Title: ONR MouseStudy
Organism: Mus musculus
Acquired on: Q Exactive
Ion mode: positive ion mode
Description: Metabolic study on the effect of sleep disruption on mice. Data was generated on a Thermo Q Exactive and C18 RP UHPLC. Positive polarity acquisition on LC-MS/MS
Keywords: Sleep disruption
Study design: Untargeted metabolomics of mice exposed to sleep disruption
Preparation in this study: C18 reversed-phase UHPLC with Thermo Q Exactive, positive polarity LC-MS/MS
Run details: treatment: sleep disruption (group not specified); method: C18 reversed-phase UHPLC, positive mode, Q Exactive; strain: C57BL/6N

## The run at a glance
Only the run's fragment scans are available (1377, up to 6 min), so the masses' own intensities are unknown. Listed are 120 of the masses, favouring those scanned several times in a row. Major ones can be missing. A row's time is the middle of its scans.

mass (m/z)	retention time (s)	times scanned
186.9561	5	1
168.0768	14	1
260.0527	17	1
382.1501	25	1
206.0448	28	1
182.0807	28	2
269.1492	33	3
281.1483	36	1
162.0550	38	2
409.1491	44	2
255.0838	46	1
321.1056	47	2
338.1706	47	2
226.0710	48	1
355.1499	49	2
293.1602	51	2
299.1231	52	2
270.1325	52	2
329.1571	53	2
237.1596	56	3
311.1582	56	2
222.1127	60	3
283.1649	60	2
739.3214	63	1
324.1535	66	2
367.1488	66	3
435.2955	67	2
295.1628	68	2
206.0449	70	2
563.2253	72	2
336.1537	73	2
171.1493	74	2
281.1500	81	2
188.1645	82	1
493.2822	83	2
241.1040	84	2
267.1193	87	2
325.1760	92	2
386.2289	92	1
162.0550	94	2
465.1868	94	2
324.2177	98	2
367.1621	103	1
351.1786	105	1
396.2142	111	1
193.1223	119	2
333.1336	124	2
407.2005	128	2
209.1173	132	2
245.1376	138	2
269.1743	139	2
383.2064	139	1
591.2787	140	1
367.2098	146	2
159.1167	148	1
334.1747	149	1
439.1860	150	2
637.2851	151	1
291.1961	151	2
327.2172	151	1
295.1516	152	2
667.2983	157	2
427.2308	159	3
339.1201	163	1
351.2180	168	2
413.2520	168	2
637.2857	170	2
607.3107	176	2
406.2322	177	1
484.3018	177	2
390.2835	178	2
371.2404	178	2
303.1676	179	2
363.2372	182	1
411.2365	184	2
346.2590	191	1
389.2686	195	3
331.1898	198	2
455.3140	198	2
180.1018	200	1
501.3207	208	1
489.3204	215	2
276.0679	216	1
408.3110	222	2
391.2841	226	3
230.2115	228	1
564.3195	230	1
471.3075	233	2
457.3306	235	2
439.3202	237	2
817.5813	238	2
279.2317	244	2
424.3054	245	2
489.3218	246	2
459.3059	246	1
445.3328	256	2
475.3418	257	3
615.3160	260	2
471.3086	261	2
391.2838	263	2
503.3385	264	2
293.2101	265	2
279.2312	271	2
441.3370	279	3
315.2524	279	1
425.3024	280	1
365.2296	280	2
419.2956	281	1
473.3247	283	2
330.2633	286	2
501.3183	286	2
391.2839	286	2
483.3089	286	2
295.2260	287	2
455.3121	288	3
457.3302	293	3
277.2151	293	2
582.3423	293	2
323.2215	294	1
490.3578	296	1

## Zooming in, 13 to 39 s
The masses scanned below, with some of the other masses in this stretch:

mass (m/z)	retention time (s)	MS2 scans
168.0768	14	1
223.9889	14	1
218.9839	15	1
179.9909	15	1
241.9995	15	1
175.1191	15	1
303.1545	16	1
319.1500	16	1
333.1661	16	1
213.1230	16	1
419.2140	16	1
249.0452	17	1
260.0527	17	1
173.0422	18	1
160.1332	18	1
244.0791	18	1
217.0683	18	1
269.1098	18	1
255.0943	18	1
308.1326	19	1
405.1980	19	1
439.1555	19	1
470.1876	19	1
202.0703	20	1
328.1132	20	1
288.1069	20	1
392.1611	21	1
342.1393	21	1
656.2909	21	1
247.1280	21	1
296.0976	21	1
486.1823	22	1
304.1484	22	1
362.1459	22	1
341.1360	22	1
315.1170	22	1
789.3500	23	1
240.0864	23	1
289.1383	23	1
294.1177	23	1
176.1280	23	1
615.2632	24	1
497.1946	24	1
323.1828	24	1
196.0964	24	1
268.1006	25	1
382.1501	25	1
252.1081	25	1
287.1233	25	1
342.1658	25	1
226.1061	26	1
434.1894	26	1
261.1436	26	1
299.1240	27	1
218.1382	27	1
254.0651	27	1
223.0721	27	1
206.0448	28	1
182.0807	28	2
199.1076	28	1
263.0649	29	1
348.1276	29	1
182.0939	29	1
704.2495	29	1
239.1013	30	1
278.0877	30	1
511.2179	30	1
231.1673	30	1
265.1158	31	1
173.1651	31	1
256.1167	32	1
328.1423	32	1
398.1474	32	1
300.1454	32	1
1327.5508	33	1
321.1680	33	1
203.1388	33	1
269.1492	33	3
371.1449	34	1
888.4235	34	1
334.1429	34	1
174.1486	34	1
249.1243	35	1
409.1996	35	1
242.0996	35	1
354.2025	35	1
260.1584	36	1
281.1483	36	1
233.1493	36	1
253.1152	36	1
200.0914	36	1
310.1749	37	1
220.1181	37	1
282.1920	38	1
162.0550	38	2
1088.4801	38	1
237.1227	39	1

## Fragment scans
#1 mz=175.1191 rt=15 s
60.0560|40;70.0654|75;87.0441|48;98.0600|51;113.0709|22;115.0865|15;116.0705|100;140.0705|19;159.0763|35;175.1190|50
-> Ion formula C6H15N4O2+; adduct and structure open. Class: Carboxylic acids and derivatives.
Fragment ions: m/z 175.1190 precursor; m/z 116.0705 C5H10NO2+ (CH5N3 lost); m/z 115.0865 C5H11N2O+ (CH4N2O lost); m/z 113.0709 C5H9N2O+ (CH6N2O lost); m/z 98.0600 C5H8NO+ (CH7N3O lost); m/z 87.0441 C4H7O2+ (C2H8N4 lost); m/z 70.0654 C4H8N+

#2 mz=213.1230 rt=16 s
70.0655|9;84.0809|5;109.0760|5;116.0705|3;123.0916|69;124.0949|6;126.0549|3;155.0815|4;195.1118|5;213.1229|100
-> Ion formula C10H17N2O3+; adduct and structure open.
Fragment ions: m/z 213.1229 precursor; m/z 195.1118 C10H15N2O2+ (H2O lost); m/z 155.0815 C7H11N2O2+ (C3H6O lost); m/z 126.0549 C6H8NO2+ (C4H9NO lost); m/z 123.0916 C7H11N2+ (C3H6O3 lost); m/z 116.0705 C5H10NO2+ (C5H7NO lost); m/z 109.0760 C6H9N2+; m/z 84.0809 C5H10N+; m/z 70.0655 C4H8N+

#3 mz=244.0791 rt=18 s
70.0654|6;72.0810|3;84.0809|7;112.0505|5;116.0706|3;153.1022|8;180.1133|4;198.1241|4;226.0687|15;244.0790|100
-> C8H15NNaO6+; most likely C8H15NO6 as [M+Na]+. No structure assigned. Class: Organooxygen compounds.
Structure candidates for C8H15NO6 [M+Na]+, most likely first: N-acetylglucosamine, CC(=O)NC1C(O)OC(CO)C(O)C1O 0.18; N-Acetyl-D-Mannosamine, CC(=O)NC(C=O)C(O)C(O)C(O)CO 0.10; something else 0.72
Fragment ions: m/z 244.0790 precursor; m/z 226.0687 C8H13NNaO5+ (H2O lost); m/z 116.0706 C5H10NO2+; m/z 84.0809 C5H10N+; m/z 72.0810 C4H10N+; m/z 70.0654 C4H8N+

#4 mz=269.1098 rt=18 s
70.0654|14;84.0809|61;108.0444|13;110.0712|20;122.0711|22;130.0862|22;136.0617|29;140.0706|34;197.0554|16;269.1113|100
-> [M+Na]+ of C10H18N2O5; a weak lead is aspartylleucine, CC(C)CC(NC(=O)C(N)CC(=O)O)C(=O)O or something close to it. Class: Carboxylic acids and derivatives. Another ion of the same compound would help confirm this.
Fragment ions: m/z 269.1113 precursor; m/z 140.0706 C7H10NO2+; m/z 130.0862 C6H12NO2+; m/z 108.0444 C6H6NO+; m/z 84.0809 C5H10N+; m/z 70.0654 C4H8N+

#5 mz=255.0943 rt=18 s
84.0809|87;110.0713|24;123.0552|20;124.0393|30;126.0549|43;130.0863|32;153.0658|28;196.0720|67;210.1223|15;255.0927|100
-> Fragments with one fitting formula: 84.0809 C5H10N+.

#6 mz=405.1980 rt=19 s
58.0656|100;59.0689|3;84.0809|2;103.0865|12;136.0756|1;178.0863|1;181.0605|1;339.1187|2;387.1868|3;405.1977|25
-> C16H29N4O8+; most likely C16H28N4O8 as [M+H]+. No structure assigned. This scan alone may not settle the call.
Structure candidates for C16H28N4O8 [M+H]+, most likely first: NCCCCC(NC(=O)CCC(NC(=O)CCC(N)C(=O)O)C(=O)O)C(=O)O 0.15; NC(CCCCNC(=O)CCC(NC(=O)CCC(N)C(=O)O)C(=O)O)C(=O)O (in silico) 0.08; NC(CCC(=O)NCCCCC(NC(=O)CCC(N)C(=O)O)C(=O)O)C(=O)O (in silico) 0.03; something else 0.74
Fragment ions: m/z 405.1977 precursor; m/z 103.0865 C4H11N2O+; m/z 58.0656 C3H8N+

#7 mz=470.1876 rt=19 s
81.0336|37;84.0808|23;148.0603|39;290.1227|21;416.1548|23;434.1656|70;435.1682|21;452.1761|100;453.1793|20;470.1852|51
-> Losses from the precursor: H2O to 452.1761, 2 H2O to 434.1656, 3 H2O to 416.1548, C6H12O6 to 290.1227. Fragments with one fitting formula: 84.0808 C5H10N+.

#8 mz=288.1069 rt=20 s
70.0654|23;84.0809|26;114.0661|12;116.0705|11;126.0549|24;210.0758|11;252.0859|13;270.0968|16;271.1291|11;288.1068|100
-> Best ion formula, uncertain: C12H18NO7+.
Fragment ions: m/z 288.1068 precursor; m/z 270.0968 C12H16NO6+ (H2O lost); m/z 252.0859 C12H14NO5+ (2 H2O lost); m/z 210.0758 C10H12NO4+ (C2H6O3 lost); m/z 126.0549 C6H8NO2+; m/z 116.0705 C5H10NO2+; m/z 84.0809 C5H10N+; m/z 70.0654 C4H8N+

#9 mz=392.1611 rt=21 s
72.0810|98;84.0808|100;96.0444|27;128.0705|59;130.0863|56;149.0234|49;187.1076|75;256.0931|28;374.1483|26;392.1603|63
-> Candidate ion formulas, none certain: C22H22N3O4+ 0.50; C19H26N3O4S+ 0.21. Fragments with one fitting formula: 84.0808 C5H10N+, 72.0810 C4H10N+.

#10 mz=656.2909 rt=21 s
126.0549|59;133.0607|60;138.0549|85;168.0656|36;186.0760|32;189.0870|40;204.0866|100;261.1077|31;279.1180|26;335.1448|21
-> Unassigned.

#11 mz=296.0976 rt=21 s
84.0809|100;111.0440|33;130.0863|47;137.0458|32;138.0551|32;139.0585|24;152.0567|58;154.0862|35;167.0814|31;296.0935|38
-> C10H18NO9+; most likely C10H17NO9 as [M+H]+. No structure assigned. Class: Carboxylic acids and derivatives. This scan alone may not settle the call.
Structure candidates for C10H17NO9 [M+H]+, most likely first: O=C(O)CC(NCC1(O)OC(CO)C(O)C1O)C(=O)O 0.10; O=C(O)CC(NCC(=O)C(O)C(O)C(O)CO)C(=O)O 0.05; something else 0.85
Fragment ions: m/z 154.0862 C8H12NO2+; m/z 138.0551 C7H8NO2+; m/z 130.0863 C6H12NO2+; m/z 111.0440 C6H7O2+; m/z 84.0809 C5H10N+

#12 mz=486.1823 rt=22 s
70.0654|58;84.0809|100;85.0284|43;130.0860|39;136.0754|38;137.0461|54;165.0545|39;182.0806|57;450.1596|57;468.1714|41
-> Candidate ion formulas, none certain: C18H32NO14+ 0.88. The first would be C18H31NO14 as [M+H]+. Under C18H32NO14+: fragments: 468.1714 C18H30NO13+, 450.1596 C18H28NO12+, 182.0806 C9H12NO3+, 165.0545 C9H9O3+, 136.0754 C8H10NO+, 130.0860 C6H12NO2+, 85.0284 C4H5O2+, 84.0809 C5H10N+, 70.0654 C4H8N+. Losses from the precursor: H2O to 468.1714, 2 H2O to 450.1596.

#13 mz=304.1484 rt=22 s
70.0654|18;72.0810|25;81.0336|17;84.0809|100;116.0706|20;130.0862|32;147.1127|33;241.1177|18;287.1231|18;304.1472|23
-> C12H22N3O6+; most likely C12H21N3O6 as [M+H]+. No structure assigned. Class: Carboxylic acids and derivatives.
Fragment ions: m/z 304.1472 precursor; m/z 287.1231 C12H19N2O6+ (NH3 lost); m/z 241.1177 C11H17N2O4+ (CH5NO2 lost); m/z 147.1127 C6H15N2O2+; m/z 130.0862 C6H12NO2+; m/z 116.0706 C5H10NO2+; m/z 84.0809 C5H10N+; m/z 81.0336 C5H5O+; m/z 72.0810 C4H10N+; m/z 70.0654 C4H8N+

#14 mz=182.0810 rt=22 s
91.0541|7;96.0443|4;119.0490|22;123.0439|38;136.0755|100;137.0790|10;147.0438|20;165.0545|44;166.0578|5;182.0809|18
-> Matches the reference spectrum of Tyrosine. Formula C9H11NO3, ion [M+H]+, structure NC(Cc1ccc(O)cc1)C(=O)O. Class: Organic acids and derivatives / Carboxylic acids and derivatives.
Fragment ions: m/z 182.0809 precursor; m/z 165.0545 C9H9O3+ (NH3 lost); m/z 147.0438 C9H7O2+ (H2O + NH3 lost); m/z 136.0755 C8H10NO+ (CH2O2 lost); m/z 123.0439 C7H7O2+ (C2H5NO lost); m/z 119.0490 C8H7O+ (CH5NO2 lost); m/z 91.0541 C7H7+ (C2H5NO3 lost)

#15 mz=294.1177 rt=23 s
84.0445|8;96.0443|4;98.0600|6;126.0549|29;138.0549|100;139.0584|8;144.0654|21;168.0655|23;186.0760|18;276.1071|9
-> C11H19NO8, seen as [M+H]+. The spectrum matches N-Acetylmuramic Acid, C(C)(=O)NC1C(O)OC(CO)C(O)C1OC(C)C(=O)O (MSI level 2). Class: Organooxygen compounds.
Fragment ions: m/z 276.1071 C11H18NO7+ (H2O lost); m/z 186.0760 C8H12NO4+; m/z 168.0655 C8H10NO3+; m/z 144.0654 C6H10NO3+; m/z 138.0549 C7H8NO2+; m/z 126.0549 C6H8NO2+; m/z 98.0600 C5H8NO+; m/z 96.0443 C5H6NO+; m/z 84.0445 C4H6NO+

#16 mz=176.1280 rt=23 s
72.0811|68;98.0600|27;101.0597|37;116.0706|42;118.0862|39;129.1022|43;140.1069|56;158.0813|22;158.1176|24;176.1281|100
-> C8H18NO3+; most likely C8H17NO3 as [M+H]+. No structure assigned.
Structure candidates for C8H17NO3 [M+H]+, most likely first: 5-(2-hydroxypropylamino)pentanoic acid, CC(O)CNCCCCC(=O)O 0.33; 5-(1-hydroxypropan-2-ylamino)pentanoic acid, CC(CO)NCCCCC(=O)O 0.06; something else 0.61
Fragment ions: m/z 176.1281 precursor; m/z 158.1176 C8H16NO2+ (H2O lost); m/z 140.1069 C8H14NO+ (2 H2O lost); m/z 118.0862 C5H12NO2+ (C3H6O lost); m/z 116.0706 C5H10NO2+ (C3H8O lost); m/z 101.0597 C5H9O2+ (C3H9NO lost); m/z 98.0600 C5H8NO+; m/z 72.0811 C4H10N+

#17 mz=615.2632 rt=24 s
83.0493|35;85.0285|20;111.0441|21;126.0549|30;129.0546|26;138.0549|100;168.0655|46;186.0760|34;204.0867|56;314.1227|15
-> Fragments with one fitting formula: 85.0285 C4H5O2+.

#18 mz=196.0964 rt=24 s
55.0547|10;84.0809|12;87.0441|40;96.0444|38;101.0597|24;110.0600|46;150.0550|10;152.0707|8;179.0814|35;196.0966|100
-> Ion formula C10H14NO3+; adduct and structure open.
Fragment ions: m/z 196.0966 precursor; m/z 152.0707 C8H10NO2+ (C2H4O lost); m/z 150.0550 C8H8NO2+ (C2H6O lost); m/z 110.0600 C6H8NO+ (C4H6O2 lost); m/z 101.0597 C5H9O2+ (C5H5NO lost); m/z 96.0444 C5H6NO+; m/z 87.0441 C4H7O2+; m/z 84.0809 C5H10N+; m/z 55.0547 C4H7+

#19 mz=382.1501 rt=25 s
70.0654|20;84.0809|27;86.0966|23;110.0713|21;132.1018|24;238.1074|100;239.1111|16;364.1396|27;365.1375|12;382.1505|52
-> Losses from the precursor: H2O to 364.1396. Fragments with one fitting formula: 86.0966 C5H12N+, 84.0809 C5H10N+, 70.0654 C4H8N+.

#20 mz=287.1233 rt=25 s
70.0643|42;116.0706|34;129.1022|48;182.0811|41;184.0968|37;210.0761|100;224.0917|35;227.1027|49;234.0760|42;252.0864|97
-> Comes out with scan 13, and the two masses fit one molecule, C12H21N3O6, as [M+H]+ there and [M+H-NH3]+ here. So this ion is probably C12H19N2O6+.
Fragment ions: m/z 252.0864 C12H14NO5+ (H2O + NH3 lost); m/z 234.0760 C12H12NO4+ (2 H2O + NH3 lost); m/z 227.1027 C10H15N2O4+ (C2H4O2 lost); m/z 224.0917 C11H14NO4+ (CH5NO2 lost); m/z 210.0761 C10H12NO4+ (C2H7NO2 lost); m/z 184.0968 C9H14NO3+; m/z 182.0811 C9H12NO3+; m/z 129.1022 C6H13N2O+; m/z 116.0706 C5H10NO2+; m/z 70.0643 C4H8N+

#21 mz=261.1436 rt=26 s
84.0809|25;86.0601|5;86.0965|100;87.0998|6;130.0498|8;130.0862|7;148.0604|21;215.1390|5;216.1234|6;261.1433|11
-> [M+H]+ of C11H20N2O5. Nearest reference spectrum Leu-Glu, CC(C)CC(N)C(=O)NC(CCC(=O)O)C(=O)O; the fit is partial, so an isomer is as likely. (Carboxylic acids and derivatives).
Fragment ions: m/z 261.1433 precursor; m/z 215.1390 C10H19N2O3+ (CH2O2 lost); m/z 148.0604 C5H10NO4+; m/z 130.0862 C6H12NO2+; m/z 130.0498 C5H8NO3+; m/z 86.0965 C5H12N+; m/z 84.0809 C5H10N+

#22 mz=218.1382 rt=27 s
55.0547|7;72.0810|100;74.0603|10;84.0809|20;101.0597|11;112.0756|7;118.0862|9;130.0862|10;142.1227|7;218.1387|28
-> Ion formula C10H20NO4+; adduct and structure open. Class: Carboxylic acids and derivatives.
Fragment ions: m/z 218.1387 precursor; m/z 142.1227 C8H16NO+ (C2H4O3 lost); m/z 130.0862 C6H12NO2+ (C4H8O2 lost); m/z 118.0862 C5H12NO2+; m/z 112.0756 C6H10NO+; m/z 101.0597 C5H9O2+; m/z 84.0809 C5H10N+; m/z 74.0603 C3H8NO+; m/z 72.0810 C4H10N+; m/z 55.0547 C4H7+

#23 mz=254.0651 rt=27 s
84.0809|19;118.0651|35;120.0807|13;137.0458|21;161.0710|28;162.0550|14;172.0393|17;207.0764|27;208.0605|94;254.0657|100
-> C11H12NO6+; most likely C11H11NO6 as [M+H]+. No structure assigned.
Fragment ions: m/z 254.0657 precursor; m/z 208.0605 C10H10NO4+ (CH2O2 lost); m/z 172.0393 C10H6NO2+; m/z 162.0550 C9H8NO2+ (C2H4O4 lost); m/z 120.0807 C8H10N+; m/z 118.0651 C8H8N+

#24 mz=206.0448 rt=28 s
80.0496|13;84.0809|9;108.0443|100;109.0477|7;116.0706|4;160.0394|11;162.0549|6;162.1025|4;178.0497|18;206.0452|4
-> Ion formula C10H8NO4+; adduct and structure open.
Fragment ions: m/z 206.0452 precursor; m/z 178.0497 C9H8NO3+ (CO lost); m/z 162.0549 C9H8NO2+ (CO2 lost); m/z 160.0394 C9H6NO2+ (CH2O2 lost); m/z 108.0443 C6H6NO+ (C4H2O3 lost)

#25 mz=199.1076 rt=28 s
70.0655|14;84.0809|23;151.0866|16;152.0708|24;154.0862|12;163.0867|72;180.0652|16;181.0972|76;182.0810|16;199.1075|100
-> Comes out with scan 14, and the two masses fit one molecule, C9H11NO3, as [M+H]+ there and [M+NH4]+ here. The ion is then C9H15N2O3+.
Structure candidates for C9H14N2O3 [M+H]+, most likely first: 2-Methyl-3-(2',3',4'-trihydroxybutyl)pyrazine, Cc1nccnc1CC(O)C(O)CO 0.08; 4-(6-methylpyrazin-2-yl)butane-1,2,3-triol, Cc1cncc(CC(O)C(O)CO)n1 0.04; something else 0.88
Fragment ions: m/z 199.1075 precursor; m/z 182.0810 C9H12NO3+ (NH3 lost); m/z 181.0972 C9H13N2O2+ (H2O lost); m/z 163.0867 C9H11N2O+ (2 H2O lost); m/z 154.0862 C8H12NO2+ (CH3NO lost); m/z 152.0708 C8H10NO2+ (CH5NO lost); m/z 151.0866 C8H11N2O+ (CH4O2 lost); m/z 84.0809 C5H10N+; m/z 70.0655 C4H8N+

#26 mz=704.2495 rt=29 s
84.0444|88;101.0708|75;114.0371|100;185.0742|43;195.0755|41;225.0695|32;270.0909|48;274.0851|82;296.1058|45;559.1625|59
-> C26H46N3O17S+ fits the precursor's mass; [M+H]+ of C26H45N3O17S. Structure not assigned.
Fragment ions: m/z 195.0755 C9H11N2O3+; m/z 185.0742 C8H13N2OS+; m/z 114.0371 C5H8NS+; m/z 101.0708 C4H9N2O+; m/z 84.0444 C4H6NO+

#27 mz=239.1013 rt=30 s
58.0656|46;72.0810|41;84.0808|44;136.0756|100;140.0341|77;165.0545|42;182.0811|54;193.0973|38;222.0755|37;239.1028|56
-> Ion formula C11H15N2O4+; adduct and structure open. Class: Carboxylic acids and derivatives.
Fragment ions: m/z 239.1028 precursor; m/z 222.0755 C11H12NO4+ (NH3 lost); m/z 193.0973 C10H13N2O2+ (CH2O2 lost); m/z 182.0811 C9H12NO3+ (C2H3NO lost); m/z 165.0545 C9H9O3+ (C2H6N2O lost); m/z 140.0341 C6H6NO3+ (C5H9NO lost); m/z 136.0756 C8H10NO+; m/z 84.0808 C5H10N+; m/z 72.0810 C4H10N+; m/z 58.0656 C3H8N+

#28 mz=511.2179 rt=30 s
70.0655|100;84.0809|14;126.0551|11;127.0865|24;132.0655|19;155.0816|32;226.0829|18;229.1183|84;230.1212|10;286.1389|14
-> Best ion formula, uncertain: C21H31N6O9+.
Fragment ions: m/z 286.1389 C12H20N3O5+; m/z 226.0829 C9H12N3O4+; m/z 155.0816 C7H11N2O2+; m/z 132.0655 C5H10NO3+; m/z 127.0865 C6H11N2O+; m/z 126.0551 C6H8NO2+; m/z 84.0809 C5H10N+; m/z 70.0655 C4H8N+

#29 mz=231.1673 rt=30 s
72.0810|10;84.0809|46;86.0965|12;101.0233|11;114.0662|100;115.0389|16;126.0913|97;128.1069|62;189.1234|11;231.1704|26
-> Unknown.

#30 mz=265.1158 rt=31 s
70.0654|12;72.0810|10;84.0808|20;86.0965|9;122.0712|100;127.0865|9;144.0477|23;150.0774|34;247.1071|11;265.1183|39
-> Ion formula C11H18N2NaO4+; adduct and structure open. Another ion of the same compound would help confirm this.
Fragment ions: m/z 265.1183 precursor; m/z 127.0865 C6H11N2O+; m/z 86.0965 C5H12N+; m/z 84.0808 C5H10N+; m/z 72.0810 C4H10N+; m/z 70.0654 C4H8N+

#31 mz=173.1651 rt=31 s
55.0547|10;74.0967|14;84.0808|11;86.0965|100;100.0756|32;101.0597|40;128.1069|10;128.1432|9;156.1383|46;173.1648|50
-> C9H21N2O+; most likely C9H20N2O as [M+H]+. No structure assigned. Class: Carboximidic acids and derivatives.
Fragment ions: m/z 173.1648 precursor; m/z 156.1383 C9H18NO+ (NH3 lost); m/z 128.1432 C8H18N+ (CH3NO lost); m/z 128.1069 C7H14NO+ (C2H7N lost); m/z 100.0756 C5H10NO+ (C4H11N lost); m/z 86.0965 C5H12N+ (C4H9NO lost); m/z 84.0808 C5H10N+ (C4H11NO lost); m/z 74.0967 C4H12N+ (C5H9NO lost); m/z 55.0547 C4H7+

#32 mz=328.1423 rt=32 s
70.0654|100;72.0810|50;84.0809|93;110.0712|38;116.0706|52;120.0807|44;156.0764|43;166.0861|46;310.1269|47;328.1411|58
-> Candidate ion formulas, none certain: C15H23ClN3O3+ 0.09. Fragments with one fitting formula: 156.0764 C6H10N3O2+, 120.0807 C8H10N+, 116.0706 C5H10NO2+, 84.0809 C5H10N+, 72.0810 C4H10N+, 70.0654 C4H8N+.

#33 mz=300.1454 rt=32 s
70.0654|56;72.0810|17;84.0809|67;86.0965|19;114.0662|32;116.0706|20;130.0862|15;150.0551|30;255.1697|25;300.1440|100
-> Best ion formula, uncertain: C14H22NO6+. Another ion of the same compound would help confirm this.
Fragment ions: m/z 300.1440 precursor; m/z 150.0551 C8H8NO2+; m/z 130.0862 C6H12NO2+; m/z 116.0706 C5H10NO2+; m/z 86.0965 C5H12N+; m/z 84.0809 C5H10N+; m/z 72.0810 C4H10N+; m/z 70.0654 C4H8N+

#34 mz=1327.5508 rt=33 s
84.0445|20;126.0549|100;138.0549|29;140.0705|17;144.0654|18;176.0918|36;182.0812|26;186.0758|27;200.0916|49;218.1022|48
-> Fragments with one fitting formula: 144.0654 C6H10NO3+, 84.0445 C4H6NO+.

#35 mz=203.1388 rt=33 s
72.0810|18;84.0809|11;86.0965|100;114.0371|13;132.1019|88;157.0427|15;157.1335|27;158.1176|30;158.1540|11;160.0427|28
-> C9H19N2O3+; most likely C9H18N2O3 as [M+H]+. No structure assigned. Class: Carboxylic acids and derivatives.
Structure candidates for C9H18N2O3 [M+H]+, most likely first: Ala-Leu, CC(C)CC(NC(=O)C(C)N)C(=O)O 0.07; 2-(3-aminopropanoylamino)-3-methylpentanoic acid, CCC(C)C(NC(=O)CCN)C(=O)O 0.05; Ala-Ile, CCC(C)C(NC(=O)C(C)N)C(=O)O 0.04; something else 0.84
Fragment ions: m/z 158.1176 C8H16NO2+ (CH3NO lost); m/z 157.1335 C8H17N2O+ (CH2O2 lost); m/z 132.1019 C6H14NO2+ (C3H5NO lost); m/z 86.0965 C5H12N+; m/z 84.0809 C5H10N+; m/z 72.0810 C4H10N+

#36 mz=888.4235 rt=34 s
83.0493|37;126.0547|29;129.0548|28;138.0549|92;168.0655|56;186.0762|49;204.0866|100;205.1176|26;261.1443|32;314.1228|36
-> Unassigned.

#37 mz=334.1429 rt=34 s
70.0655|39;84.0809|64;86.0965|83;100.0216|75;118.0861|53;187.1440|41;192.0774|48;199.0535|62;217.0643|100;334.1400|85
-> Candidate ion formulas, none certain: C13H24N3O5S+ 0.43. Fragments with one fitting formula: 118.0861 C5H12NO2+, 86.0965 C5H12N+, 84.0809 C5H10N+, 70.0655 C4H8N+.

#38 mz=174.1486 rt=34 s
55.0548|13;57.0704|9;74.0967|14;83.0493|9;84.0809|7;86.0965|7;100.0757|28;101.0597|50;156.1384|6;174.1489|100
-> C9H20NO2+; most likely C9H19NO2 as [M+H]+. No structure assigned.
Fragment ions: m/z 174.1489 precursor; m/z 156.1384 C9H18NO+ (H2O lost); m/z 101.0597 C5H9O2+ (C4H11N lost); m/z 100.0757 C5H10NO+ (C4H10O lost); m/z 86.0965 C5H12N+ (C4H8O2 lost); m/z 84.0809 C5H10N+ (C4H10O2 lost); m/z 83.0493 C5H7O+; m/z 74.0967 C4H12N+; m/z 57.0704 C4H9+; m/z 55.0548 C4H7+

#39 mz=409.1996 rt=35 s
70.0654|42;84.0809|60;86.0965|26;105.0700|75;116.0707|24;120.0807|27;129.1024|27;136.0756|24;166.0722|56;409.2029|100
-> Fragments with one fitting formula: 120.0807 C8H10N+, 116.0707 C5H10NO2+, 105.0700 C8H9+, 86.0965 C5H12N+, 84.0809 C5H10N+, 70.0654 C4H8N+.

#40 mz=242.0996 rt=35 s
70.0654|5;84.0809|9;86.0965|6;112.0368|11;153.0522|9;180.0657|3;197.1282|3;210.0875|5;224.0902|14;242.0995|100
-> C9H17NNaO5+; most likely C9H17NO5 as [M+Na]+. No structure assigned.
Structure candidates for C9H17NO5 [M+Na]+, most likely first: pantothenic acid, CC(C)(CO)C(O)C(=O)NCCC(=O)O 0.27; something else 0.73
Fragment ions: m/z 242.0995 precursor; m/z 224.0902 C9H15NNaO4+ (H2O lost); m/z 153.0522 C6H10NaO3+ (C3H7NO2 lost); m/z 112.0368 C3H7NNaO2+; m/z 86.0965 C5H12N+; m/z 84.0809 C5H10N+; m/z 70.0654 C4H8N+

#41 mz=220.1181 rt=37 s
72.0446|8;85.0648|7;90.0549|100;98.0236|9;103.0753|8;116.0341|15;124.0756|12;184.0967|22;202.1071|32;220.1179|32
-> Appears at about the same time as scan 40, and the two masses fit one molecule, C9H17NO5, as [M+Na]+ there and [M+H]+ here. Neutral formula C9H17NO5 ([M+H]+); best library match pantothenic acid, SMILES CC(C)(CO)C(O)C(=O)NCCC(=O)O. Belongs to Organooxygen compounds.
Fragment ions: m/z 220.1179 precursor; m/z 202.1071 C9H16NO4+ (H2O lost); m/z 184.0967 C9H14NO3+ (2 H2O lost); m/z 124.0756 C7H10NO+; m/z 116.0341 C4H6NO3+ from *C(=O)NCCC(=O)O; m/z 103.0753 C5H11O2+ from *C(O)C(C)(C)CO; m/z 98.0236 C4H4NO2+; m/z 90.0549 C3H8NO2+; m/z 85.0648 C5H9O+; m/z 72.0446 C3H6NO+

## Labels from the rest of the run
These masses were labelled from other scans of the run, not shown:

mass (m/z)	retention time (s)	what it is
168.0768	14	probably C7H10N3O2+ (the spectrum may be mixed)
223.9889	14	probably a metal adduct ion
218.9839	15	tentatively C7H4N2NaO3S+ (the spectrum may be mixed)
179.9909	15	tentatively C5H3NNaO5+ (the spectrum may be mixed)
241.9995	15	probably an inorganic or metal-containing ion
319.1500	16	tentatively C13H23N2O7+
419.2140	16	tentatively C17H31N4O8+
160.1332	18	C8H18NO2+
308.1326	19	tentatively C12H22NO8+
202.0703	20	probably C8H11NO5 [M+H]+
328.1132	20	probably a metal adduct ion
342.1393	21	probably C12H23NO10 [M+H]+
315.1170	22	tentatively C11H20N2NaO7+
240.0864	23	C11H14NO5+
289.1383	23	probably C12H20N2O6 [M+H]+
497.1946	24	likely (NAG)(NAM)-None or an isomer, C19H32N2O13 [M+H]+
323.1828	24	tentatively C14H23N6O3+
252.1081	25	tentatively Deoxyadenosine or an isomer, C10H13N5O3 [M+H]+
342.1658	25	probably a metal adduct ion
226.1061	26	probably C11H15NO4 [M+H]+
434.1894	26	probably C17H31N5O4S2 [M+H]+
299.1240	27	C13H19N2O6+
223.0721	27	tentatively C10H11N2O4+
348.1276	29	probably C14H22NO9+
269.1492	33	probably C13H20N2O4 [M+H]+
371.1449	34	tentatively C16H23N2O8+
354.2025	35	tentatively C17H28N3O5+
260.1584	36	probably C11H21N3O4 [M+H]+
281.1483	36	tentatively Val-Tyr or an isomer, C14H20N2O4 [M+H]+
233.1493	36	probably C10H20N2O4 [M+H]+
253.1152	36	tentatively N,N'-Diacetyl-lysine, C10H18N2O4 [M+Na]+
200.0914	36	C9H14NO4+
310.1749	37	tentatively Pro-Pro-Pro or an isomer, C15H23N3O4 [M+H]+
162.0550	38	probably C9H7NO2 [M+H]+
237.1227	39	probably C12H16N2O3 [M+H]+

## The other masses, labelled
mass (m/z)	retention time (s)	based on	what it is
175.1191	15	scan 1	C6H15N4O2+
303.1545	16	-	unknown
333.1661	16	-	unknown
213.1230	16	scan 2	C10H17N2O3+
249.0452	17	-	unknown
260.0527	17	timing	probably [M+K]+ of the molecule that gives 244.0791 (C8H15NO6)
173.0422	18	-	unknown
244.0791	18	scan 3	probably C8H15NO6 [M+Na]+
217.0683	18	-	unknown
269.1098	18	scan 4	tentatively aspartylleucine or an isomer, C10H18N2O5 [M+Na]+
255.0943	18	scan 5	unknown
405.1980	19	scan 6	probably C16H28N4O8 [M+H]+
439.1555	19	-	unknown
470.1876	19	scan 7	unknown
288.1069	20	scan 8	tentatively C12H18NO7+
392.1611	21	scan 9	unknown
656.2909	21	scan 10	unknown
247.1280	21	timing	probably [M+H]+ of the molecule that gives 269.1098 (tentatively aspartylleucine or an isomer)
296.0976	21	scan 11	probably C10H17NO9 [M+H]+
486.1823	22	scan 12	unknown
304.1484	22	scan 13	probably C12H21N3O6 [M+H]+
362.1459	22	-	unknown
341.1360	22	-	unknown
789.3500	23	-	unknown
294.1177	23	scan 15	putatively N-Acetylmuramic Acid, C11H19NO8 [M+H]+
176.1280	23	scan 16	probably C8H17NO3 [M+H]+
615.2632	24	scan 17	unknown
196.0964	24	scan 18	C10H14NO3+
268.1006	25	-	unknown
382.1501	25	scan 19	unknown
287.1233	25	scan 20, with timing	probably [M+H-NH3]+ of the molecule that gives 304.1484 (C12H21N3O6)
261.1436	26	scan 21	tentatively Leu-Glu or an isomer, C11H20N2O5 [M+H]+
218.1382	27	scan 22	C10H20NO4+
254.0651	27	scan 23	probably C11H11NO6 [M+H]+
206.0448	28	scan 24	C10H8NO4+
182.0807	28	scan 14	putatively Tyrosine, C9H11NO3 [M+H]+
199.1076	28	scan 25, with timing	probably [M+NH4]+ of the molecule that gives 182.0807 (putatively Tyrosine)
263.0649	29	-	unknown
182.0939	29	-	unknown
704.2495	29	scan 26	probably C26H45N3O17S [M+H]+
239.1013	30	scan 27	C11H15N2O4+
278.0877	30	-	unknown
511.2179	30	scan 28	tentatively C21H31N6O9+
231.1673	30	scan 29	unknown
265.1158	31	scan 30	probably C11H18N2NaO4+
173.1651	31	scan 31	probably C9H20N2O [M+H]+
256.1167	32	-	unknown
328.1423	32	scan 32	unknown
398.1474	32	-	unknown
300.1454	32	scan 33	tentatively C14H22NO6+
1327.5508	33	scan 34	unknown
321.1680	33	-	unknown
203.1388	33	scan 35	probably C9H18N2O3 [M+H]+
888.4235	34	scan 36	unknown
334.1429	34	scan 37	unknown
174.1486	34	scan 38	probably C9H19NO2 [M+H]+
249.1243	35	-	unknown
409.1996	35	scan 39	unknown
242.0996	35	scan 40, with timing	probably [M+Na]+ of the molecule that gives 220.1181 (putatively pantothenic acid)
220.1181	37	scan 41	putatively pantothenic acid, C9H17NO5 [M+H]+
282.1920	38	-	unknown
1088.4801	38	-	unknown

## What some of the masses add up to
- At 18 s, 2 masses probably come from one molecule, C8H15NO6: 244.0791 [M+Na]+ and 260.0527 [M+K]+.
- At 18 s, 2 masses probably come from one molecule, tentatively aspartylleucine or an isomer (C10H18N2O5): 269.1098 [M+Na]+ and 247.1280 [M+H]+.
- At 22 s, 2 masses probably come from one molecule, C12H21N3O6: 304.1484 [M+H]+ and 287.1233 [M+H-NH3]+.
- At 28 s, 2 masses probably come from one molecule, putatively Tyrosine (C9H11NO3): 182.0807 [M+H]+ and 199.1076 [M+NH4]+.
- At 37 s, 2 masses probably come from one molecule, putatively pantothenic acid (C9H17NO5): 220.1181 [M+H]+ and 242.0996 [M+Na]+.